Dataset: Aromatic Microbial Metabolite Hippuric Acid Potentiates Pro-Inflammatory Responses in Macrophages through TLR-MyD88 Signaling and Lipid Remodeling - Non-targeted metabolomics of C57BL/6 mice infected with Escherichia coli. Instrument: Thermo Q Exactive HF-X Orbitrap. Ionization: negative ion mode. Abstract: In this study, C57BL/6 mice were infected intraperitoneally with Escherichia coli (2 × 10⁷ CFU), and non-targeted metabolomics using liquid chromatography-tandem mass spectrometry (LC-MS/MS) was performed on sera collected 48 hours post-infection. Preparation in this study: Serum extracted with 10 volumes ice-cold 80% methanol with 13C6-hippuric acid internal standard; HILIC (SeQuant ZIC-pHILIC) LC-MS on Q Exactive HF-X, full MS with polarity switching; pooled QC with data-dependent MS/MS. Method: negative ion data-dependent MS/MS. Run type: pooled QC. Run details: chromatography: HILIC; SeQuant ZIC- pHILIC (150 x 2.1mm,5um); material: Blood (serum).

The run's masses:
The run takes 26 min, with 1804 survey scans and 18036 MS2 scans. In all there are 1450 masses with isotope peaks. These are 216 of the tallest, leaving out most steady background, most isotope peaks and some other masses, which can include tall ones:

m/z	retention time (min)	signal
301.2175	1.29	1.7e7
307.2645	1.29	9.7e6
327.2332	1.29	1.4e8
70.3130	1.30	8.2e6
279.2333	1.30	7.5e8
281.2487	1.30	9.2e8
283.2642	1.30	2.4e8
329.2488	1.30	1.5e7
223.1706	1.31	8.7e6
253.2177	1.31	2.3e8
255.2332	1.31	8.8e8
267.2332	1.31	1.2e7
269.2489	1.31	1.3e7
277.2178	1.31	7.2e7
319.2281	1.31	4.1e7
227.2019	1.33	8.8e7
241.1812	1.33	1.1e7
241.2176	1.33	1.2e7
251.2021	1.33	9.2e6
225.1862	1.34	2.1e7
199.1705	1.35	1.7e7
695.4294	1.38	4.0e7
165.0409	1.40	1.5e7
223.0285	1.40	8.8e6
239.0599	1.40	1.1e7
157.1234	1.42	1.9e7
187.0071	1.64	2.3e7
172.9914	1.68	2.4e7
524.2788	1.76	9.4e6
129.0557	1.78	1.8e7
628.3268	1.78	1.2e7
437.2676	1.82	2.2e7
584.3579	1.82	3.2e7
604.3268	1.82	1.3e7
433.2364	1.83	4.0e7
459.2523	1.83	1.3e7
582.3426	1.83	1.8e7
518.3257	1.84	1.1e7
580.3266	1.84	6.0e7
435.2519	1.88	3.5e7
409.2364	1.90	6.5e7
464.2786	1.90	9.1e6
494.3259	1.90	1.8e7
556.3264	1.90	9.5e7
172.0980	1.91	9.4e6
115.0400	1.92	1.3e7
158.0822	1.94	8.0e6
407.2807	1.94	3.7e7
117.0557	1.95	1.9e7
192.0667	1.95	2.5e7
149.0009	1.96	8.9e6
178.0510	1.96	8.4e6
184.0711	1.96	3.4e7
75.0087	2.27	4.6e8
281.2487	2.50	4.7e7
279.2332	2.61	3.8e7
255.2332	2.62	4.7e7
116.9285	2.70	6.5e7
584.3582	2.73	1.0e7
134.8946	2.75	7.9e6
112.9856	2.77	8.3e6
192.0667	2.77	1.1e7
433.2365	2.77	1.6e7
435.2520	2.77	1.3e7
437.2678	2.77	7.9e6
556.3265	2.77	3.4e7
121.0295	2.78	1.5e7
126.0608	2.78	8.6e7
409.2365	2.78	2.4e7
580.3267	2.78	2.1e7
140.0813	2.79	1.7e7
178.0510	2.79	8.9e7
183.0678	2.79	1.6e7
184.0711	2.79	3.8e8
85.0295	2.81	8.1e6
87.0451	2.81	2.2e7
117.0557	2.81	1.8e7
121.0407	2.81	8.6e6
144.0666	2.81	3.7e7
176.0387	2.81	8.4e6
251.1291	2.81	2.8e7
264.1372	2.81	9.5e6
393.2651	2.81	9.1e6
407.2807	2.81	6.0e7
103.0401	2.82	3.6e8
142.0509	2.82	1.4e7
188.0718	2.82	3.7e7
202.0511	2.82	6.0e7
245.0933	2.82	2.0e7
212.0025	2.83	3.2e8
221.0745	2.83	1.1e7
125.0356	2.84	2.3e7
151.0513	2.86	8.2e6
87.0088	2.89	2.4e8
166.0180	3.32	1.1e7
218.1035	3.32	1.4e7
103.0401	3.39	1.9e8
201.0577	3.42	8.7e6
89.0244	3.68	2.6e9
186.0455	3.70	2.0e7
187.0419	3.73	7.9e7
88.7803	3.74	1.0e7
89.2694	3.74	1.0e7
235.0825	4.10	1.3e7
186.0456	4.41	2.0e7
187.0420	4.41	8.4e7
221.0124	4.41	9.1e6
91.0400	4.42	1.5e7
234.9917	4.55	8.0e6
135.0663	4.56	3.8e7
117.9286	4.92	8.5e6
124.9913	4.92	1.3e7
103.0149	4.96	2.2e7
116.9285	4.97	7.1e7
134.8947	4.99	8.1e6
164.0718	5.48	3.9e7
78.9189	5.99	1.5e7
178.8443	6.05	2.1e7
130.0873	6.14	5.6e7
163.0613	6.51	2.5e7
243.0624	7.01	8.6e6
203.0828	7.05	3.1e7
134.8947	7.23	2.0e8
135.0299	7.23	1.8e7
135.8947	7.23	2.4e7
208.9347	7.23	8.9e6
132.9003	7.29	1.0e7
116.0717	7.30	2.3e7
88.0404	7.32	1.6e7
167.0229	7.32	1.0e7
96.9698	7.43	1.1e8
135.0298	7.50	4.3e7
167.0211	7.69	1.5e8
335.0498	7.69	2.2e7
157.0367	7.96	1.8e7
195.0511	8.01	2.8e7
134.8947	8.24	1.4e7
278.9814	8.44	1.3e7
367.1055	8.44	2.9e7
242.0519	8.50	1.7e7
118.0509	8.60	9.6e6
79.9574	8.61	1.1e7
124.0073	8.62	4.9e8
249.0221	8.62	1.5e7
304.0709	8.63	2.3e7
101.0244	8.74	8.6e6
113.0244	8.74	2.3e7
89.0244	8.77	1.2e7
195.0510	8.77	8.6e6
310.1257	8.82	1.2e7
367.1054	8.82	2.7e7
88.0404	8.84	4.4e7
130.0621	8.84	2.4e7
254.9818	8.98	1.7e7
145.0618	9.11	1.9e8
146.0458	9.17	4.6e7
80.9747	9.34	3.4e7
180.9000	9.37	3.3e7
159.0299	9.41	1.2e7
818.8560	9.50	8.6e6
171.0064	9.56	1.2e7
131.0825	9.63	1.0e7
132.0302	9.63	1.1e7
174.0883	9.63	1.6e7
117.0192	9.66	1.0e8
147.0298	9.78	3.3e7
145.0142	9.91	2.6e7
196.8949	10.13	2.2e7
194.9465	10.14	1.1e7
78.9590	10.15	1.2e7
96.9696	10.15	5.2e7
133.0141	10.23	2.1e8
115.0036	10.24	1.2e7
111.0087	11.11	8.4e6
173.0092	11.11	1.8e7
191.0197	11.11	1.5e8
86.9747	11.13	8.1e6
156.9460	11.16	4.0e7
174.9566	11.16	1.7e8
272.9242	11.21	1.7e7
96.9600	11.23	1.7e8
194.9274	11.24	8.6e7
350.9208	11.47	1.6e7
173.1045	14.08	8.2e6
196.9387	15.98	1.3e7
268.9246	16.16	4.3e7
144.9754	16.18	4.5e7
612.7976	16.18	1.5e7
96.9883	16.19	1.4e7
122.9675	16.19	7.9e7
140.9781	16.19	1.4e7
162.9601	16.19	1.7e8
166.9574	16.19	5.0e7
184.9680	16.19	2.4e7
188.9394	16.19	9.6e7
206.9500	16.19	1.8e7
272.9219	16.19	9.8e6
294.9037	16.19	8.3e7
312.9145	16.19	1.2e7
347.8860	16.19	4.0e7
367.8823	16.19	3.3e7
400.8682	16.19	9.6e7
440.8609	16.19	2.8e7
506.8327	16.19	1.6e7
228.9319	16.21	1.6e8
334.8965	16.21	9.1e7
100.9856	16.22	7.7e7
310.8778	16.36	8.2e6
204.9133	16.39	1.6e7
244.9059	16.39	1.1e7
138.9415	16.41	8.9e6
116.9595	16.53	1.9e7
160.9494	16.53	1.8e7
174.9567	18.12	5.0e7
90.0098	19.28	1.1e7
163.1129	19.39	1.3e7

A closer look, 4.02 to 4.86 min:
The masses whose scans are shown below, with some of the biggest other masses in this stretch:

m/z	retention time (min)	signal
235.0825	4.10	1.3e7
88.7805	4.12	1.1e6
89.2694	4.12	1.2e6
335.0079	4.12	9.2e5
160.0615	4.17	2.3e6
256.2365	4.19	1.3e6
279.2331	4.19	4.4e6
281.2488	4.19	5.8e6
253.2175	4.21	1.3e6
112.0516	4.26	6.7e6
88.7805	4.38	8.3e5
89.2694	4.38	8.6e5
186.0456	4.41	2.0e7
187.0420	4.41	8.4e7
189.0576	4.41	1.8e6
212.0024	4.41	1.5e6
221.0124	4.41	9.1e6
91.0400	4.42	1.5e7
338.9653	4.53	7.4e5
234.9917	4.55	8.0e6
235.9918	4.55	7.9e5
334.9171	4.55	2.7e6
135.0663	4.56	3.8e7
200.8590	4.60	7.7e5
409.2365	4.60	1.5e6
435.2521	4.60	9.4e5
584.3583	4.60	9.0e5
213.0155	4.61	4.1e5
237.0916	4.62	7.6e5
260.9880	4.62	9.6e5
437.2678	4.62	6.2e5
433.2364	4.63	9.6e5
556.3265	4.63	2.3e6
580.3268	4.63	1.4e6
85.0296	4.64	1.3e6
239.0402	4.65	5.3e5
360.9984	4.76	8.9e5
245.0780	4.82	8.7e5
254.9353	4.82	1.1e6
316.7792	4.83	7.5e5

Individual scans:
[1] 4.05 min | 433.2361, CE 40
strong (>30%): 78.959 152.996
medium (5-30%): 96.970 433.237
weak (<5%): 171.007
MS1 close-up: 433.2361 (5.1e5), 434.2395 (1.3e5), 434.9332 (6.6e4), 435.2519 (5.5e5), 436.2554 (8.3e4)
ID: C21H38O7P-; most likely C21H39O7P as [M-H]-. No structure assigned. Estimated probability 1.00. Likely class: Glycerophospholipids.
Annotated peaks:
433.237 C21H38O7P- (precursor)
152.996 C3H6O5P-
96.970 H2O4P-
78.959 O3P-

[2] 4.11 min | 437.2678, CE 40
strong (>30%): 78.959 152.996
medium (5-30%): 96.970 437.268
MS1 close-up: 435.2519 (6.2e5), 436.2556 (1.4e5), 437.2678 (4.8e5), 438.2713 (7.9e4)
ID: C21H43O7P, seen as [M-H]-: LPA 18:0. Belongs to lysophosphatidic acid.
Annotated peaks:
437.268 C21H42O7P- (precursor)
152.996 C3H6O5P-
96.970 H2O4P-
78.959 O3P-

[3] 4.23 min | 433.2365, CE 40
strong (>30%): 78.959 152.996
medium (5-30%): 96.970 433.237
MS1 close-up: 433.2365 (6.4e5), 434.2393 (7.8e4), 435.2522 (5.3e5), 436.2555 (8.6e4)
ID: C21H38O7P-; most likely C21H39O7P as [M-H]-. No structure assigned. Estimated probability 1.00. Likely class: Glycerophospholipids.
Annotated peaks:
433.237 C21H38O7P- (precursor)
152.996 C3H6O5P-
96.970 H2O4P-
78.959 O3P-

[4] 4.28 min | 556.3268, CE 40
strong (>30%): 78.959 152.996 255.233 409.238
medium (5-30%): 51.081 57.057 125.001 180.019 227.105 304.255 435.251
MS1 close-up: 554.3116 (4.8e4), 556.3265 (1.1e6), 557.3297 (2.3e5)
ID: Formula: undetermined. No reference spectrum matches.

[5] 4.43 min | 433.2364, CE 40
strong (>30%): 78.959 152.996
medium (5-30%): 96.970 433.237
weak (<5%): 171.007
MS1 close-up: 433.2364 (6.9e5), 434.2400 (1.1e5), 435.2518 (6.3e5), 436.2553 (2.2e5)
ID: C21H38O7P-; most likely C21H39O7P as [M-H]-. No structure assigned. Estimated probability 1.00. Likely class: Glycerophospholipids.
Annotated peaks:
433.237 C21H38O7P- (precursor)
152.996 C3H6O5P-
96.970 H2O4P-
78.959 O3P-

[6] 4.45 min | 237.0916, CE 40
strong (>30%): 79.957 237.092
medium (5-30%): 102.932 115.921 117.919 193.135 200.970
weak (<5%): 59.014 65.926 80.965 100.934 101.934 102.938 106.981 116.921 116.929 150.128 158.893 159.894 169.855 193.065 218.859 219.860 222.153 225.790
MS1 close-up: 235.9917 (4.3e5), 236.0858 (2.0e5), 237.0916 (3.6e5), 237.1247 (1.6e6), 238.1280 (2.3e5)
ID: C8H17N2O4S-; most likely C8H18N2O4S as [M-H]-. No structure assigned. The spectrum may be mixed.

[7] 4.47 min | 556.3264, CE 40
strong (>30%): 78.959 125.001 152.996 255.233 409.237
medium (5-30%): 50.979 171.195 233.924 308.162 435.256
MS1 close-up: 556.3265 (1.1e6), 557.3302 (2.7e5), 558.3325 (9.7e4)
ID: Tentative formulas, best first: C25H51NO10P-, score 0.89. Assuming C25H51NO10P-: peaks explained: 409.237 C19H38O7P-, 308.162 C13H27NO5P-, 255.233 C16H31O2-, 152.996 C3H6O5P-, 125.001 C2H6O4P-, 78.959 O3P-. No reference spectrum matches.

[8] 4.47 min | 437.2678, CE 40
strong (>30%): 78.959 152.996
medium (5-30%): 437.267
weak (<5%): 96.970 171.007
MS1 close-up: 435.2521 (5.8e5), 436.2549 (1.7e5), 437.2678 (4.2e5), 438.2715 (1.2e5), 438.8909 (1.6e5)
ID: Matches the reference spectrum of LPA 18:0: C21H43O7P, ion [M-H]-. Compound class: lysophosphatidic acid.
Annotated peaks:
437.267 C21H42O7P- (precursor)
171.007 C3H8O6P-
152.996 C3H6O5P-
96.970 H2O4P-
78.959 O3P-

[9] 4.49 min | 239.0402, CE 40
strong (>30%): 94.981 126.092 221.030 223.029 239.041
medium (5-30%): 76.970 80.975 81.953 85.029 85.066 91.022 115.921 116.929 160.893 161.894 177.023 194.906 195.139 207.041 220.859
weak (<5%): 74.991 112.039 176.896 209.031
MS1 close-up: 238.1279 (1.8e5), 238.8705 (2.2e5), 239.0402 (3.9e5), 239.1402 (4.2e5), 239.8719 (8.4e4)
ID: Neutral losses: H2O to 221.030. Formula: undetermined. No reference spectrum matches. The spectrum may be mixed.

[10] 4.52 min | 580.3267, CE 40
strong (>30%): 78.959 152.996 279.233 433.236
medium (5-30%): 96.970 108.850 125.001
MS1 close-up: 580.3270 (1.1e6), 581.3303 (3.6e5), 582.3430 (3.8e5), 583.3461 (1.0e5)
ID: Tentative formulas, best first: C27H51NO10P-, score 0.82. Assuming C27H51NO10P-: peaks explained: 433.236 C21H38O7P-, 279.233 C18H31O2-, 152.996 C3H6O5P-, 125.001 C2H6O4P-, 96.970 H2O4P-, 78.959 O3P-. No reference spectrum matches.

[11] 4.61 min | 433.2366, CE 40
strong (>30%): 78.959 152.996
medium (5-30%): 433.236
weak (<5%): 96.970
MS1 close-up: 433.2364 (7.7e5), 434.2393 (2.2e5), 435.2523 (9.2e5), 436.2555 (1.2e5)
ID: C21H38O7P-; most likely C21H39O7P as [M-H]-. No structure assigned. Estimated probability 1.00. Likely class: Glycerophospholipids.
Annotated peaks:
433.236 C21H38O7P- (precursor)
152.996 C3H6O5P-
96.970 H2O4P-
78.959 O3P-

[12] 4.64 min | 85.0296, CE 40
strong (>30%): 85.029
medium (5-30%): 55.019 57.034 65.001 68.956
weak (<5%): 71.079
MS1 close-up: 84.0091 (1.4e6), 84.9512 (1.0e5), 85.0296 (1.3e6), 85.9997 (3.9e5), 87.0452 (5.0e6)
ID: C4H5O2-; most likely C4H6O2 as [M-H]-. No structure assigned. Estimated probability 0.98.
Structure candidates for C4H6O2 [M-H]-, most likely first:
Methacrylic acid, C=C(C)C(=O)O 0.16
Cyclopropane carboxylic acid, O=C(O)C1CC1 0.07
Crotonic acid, CC=CC(=O)O 0.06
3-methyl-2H-oxet-4-ol, CC1=C(O)OC1 0.05
1,4-Butynediol, OCC#CCO 0.04
other 0.62
Annotated peaks:
85.029 C4H5O2- (precursor)
57.034 C3H5O- (CO lost)
55.019 C3H3O- (CH2O lost)

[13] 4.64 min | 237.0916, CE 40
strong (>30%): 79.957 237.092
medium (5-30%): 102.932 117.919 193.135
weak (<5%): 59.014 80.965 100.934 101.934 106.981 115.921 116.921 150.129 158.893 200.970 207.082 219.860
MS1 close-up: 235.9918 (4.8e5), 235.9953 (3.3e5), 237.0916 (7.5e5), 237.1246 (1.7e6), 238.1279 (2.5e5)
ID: C8H17N2O4S-; most likely C8H18N2O4S as [M-H]-. No structure assigned. Estimated probability 1.00. Likely class: Diazinanes.
Structure candidates for C8H18N2O4S [M-H]-, most likely first:
4-(2-Hydroxyethyl)-1-piperazineethanesulfonic acid, O=S(=O)(O)CCN1CCN(CCO)CC1 0.44
other 0.56
Annotated peaks:
237.092 C8H17N2O4S- (precursor)
106.981 C2H3O3S-

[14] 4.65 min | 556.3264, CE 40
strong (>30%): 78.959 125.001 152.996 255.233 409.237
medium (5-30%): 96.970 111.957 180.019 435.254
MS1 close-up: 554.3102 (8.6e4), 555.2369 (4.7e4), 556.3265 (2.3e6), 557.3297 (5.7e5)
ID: Level 4: C25H51NO10P-.
Annotated peaks:
435.254 C24H38NO4P-•
409.237 C19H38O7P-
255.233 C16H31O2-
152.996 C3H6O5P-
125.001 C2H6O4P-
96.970 H2O4P-
78.959 O3P-

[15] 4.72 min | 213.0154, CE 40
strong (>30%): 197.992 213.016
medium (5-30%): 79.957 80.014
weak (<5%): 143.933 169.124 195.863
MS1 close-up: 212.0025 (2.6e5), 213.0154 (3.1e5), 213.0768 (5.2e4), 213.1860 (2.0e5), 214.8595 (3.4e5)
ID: C7H5N2O6-; most likely C7H6N2O6 as [M-H]-. No structure assigned. Estimated probability 0.88. Likely class: Phenols.
Annotated peaks:
213.016 C7H5N2O6- (precursor)
80.014 C4H2NO-

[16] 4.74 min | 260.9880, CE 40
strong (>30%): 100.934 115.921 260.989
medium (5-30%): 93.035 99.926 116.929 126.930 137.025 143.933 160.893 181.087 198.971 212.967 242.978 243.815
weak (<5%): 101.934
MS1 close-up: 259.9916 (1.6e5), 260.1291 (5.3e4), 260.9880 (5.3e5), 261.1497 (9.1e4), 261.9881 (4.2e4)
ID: Likely inorganic or metal-containing ion. Estimated probability 0.80.

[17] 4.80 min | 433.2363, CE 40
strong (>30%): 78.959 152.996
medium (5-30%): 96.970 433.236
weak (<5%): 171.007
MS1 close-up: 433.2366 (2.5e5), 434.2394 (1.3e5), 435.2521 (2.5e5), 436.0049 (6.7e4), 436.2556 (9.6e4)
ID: C21H38O7P-; most likely C21H39O7P as [M-H]-. No structure assigned. Estimated probability 1.00. Likely class: Glycerophospholipids.
Annotated peaks:
433.236 C21H38O7P- (precursor)
152.996 C3H6O5P-
96.970 H2O4P-
78.959 O3P-

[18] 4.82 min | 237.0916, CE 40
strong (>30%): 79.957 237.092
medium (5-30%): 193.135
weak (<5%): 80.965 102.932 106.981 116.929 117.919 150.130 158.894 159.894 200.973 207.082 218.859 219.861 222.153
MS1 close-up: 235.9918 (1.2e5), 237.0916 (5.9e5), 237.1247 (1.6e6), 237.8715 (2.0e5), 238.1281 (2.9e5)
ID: C8H17N2O4S-; most likely C8H18N2O4S as [M-H]-. No structure assigned. Estimated probability 0.93. Likely class: Diazinanes. This scan alone may not settle the call. The spectrum may be mixed.
Structure candidates for C8H18N2O4S [M-H]-, most likely first:
4-(2-Hydroxyethyl)-1-piperazineethanesulfonic acid, O=S(=O)(O)CCN1CCN(CCO)CC1 0.40
other 0.60
Annotated peaks:
237.092 C8H17N2O4S- (precursor)
106.981 C2H3O3S-
80.965 HO3S-

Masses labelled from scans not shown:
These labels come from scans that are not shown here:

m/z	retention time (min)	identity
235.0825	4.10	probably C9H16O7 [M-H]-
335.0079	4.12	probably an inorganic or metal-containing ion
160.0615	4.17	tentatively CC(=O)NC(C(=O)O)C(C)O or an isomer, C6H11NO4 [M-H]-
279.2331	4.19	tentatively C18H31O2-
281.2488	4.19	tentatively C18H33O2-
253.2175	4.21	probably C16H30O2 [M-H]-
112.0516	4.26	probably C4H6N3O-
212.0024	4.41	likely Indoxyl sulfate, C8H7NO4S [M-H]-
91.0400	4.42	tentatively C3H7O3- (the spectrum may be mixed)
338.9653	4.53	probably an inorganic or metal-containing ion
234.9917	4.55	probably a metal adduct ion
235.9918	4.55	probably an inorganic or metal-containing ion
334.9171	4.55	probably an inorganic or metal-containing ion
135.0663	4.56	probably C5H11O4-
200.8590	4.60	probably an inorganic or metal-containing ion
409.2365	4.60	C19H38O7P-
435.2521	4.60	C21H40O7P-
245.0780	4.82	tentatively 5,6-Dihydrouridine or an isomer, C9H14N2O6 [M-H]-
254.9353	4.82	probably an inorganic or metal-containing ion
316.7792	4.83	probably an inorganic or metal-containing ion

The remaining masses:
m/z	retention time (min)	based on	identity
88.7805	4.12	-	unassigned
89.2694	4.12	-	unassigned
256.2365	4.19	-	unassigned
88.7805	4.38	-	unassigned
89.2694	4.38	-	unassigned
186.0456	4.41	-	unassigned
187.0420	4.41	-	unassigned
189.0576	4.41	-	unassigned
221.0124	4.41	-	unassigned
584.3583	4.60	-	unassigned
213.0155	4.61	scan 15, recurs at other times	probably C7H6N2O6 [M-H]- (perhaps background, or a peak's tail)
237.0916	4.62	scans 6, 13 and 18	probably C8H18N2O4S [M-H]- (the spectrum may be mixed)
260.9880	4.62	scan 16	probably an inorganic or metal-containing ion
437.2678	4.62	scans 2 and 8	putatively LPA 18:0, C21H43O7P [M-H]-
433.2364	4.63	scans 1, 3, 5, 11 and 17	probably C21H39O7P [M-H]-
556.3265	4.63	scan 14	C25H51NO10P-
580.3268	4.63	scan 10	unassigned
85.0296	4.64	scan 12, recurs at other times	probably C4H6O2 [M-H]- (perhaps background, or a peak's tail)
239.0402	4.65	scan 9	unassigned
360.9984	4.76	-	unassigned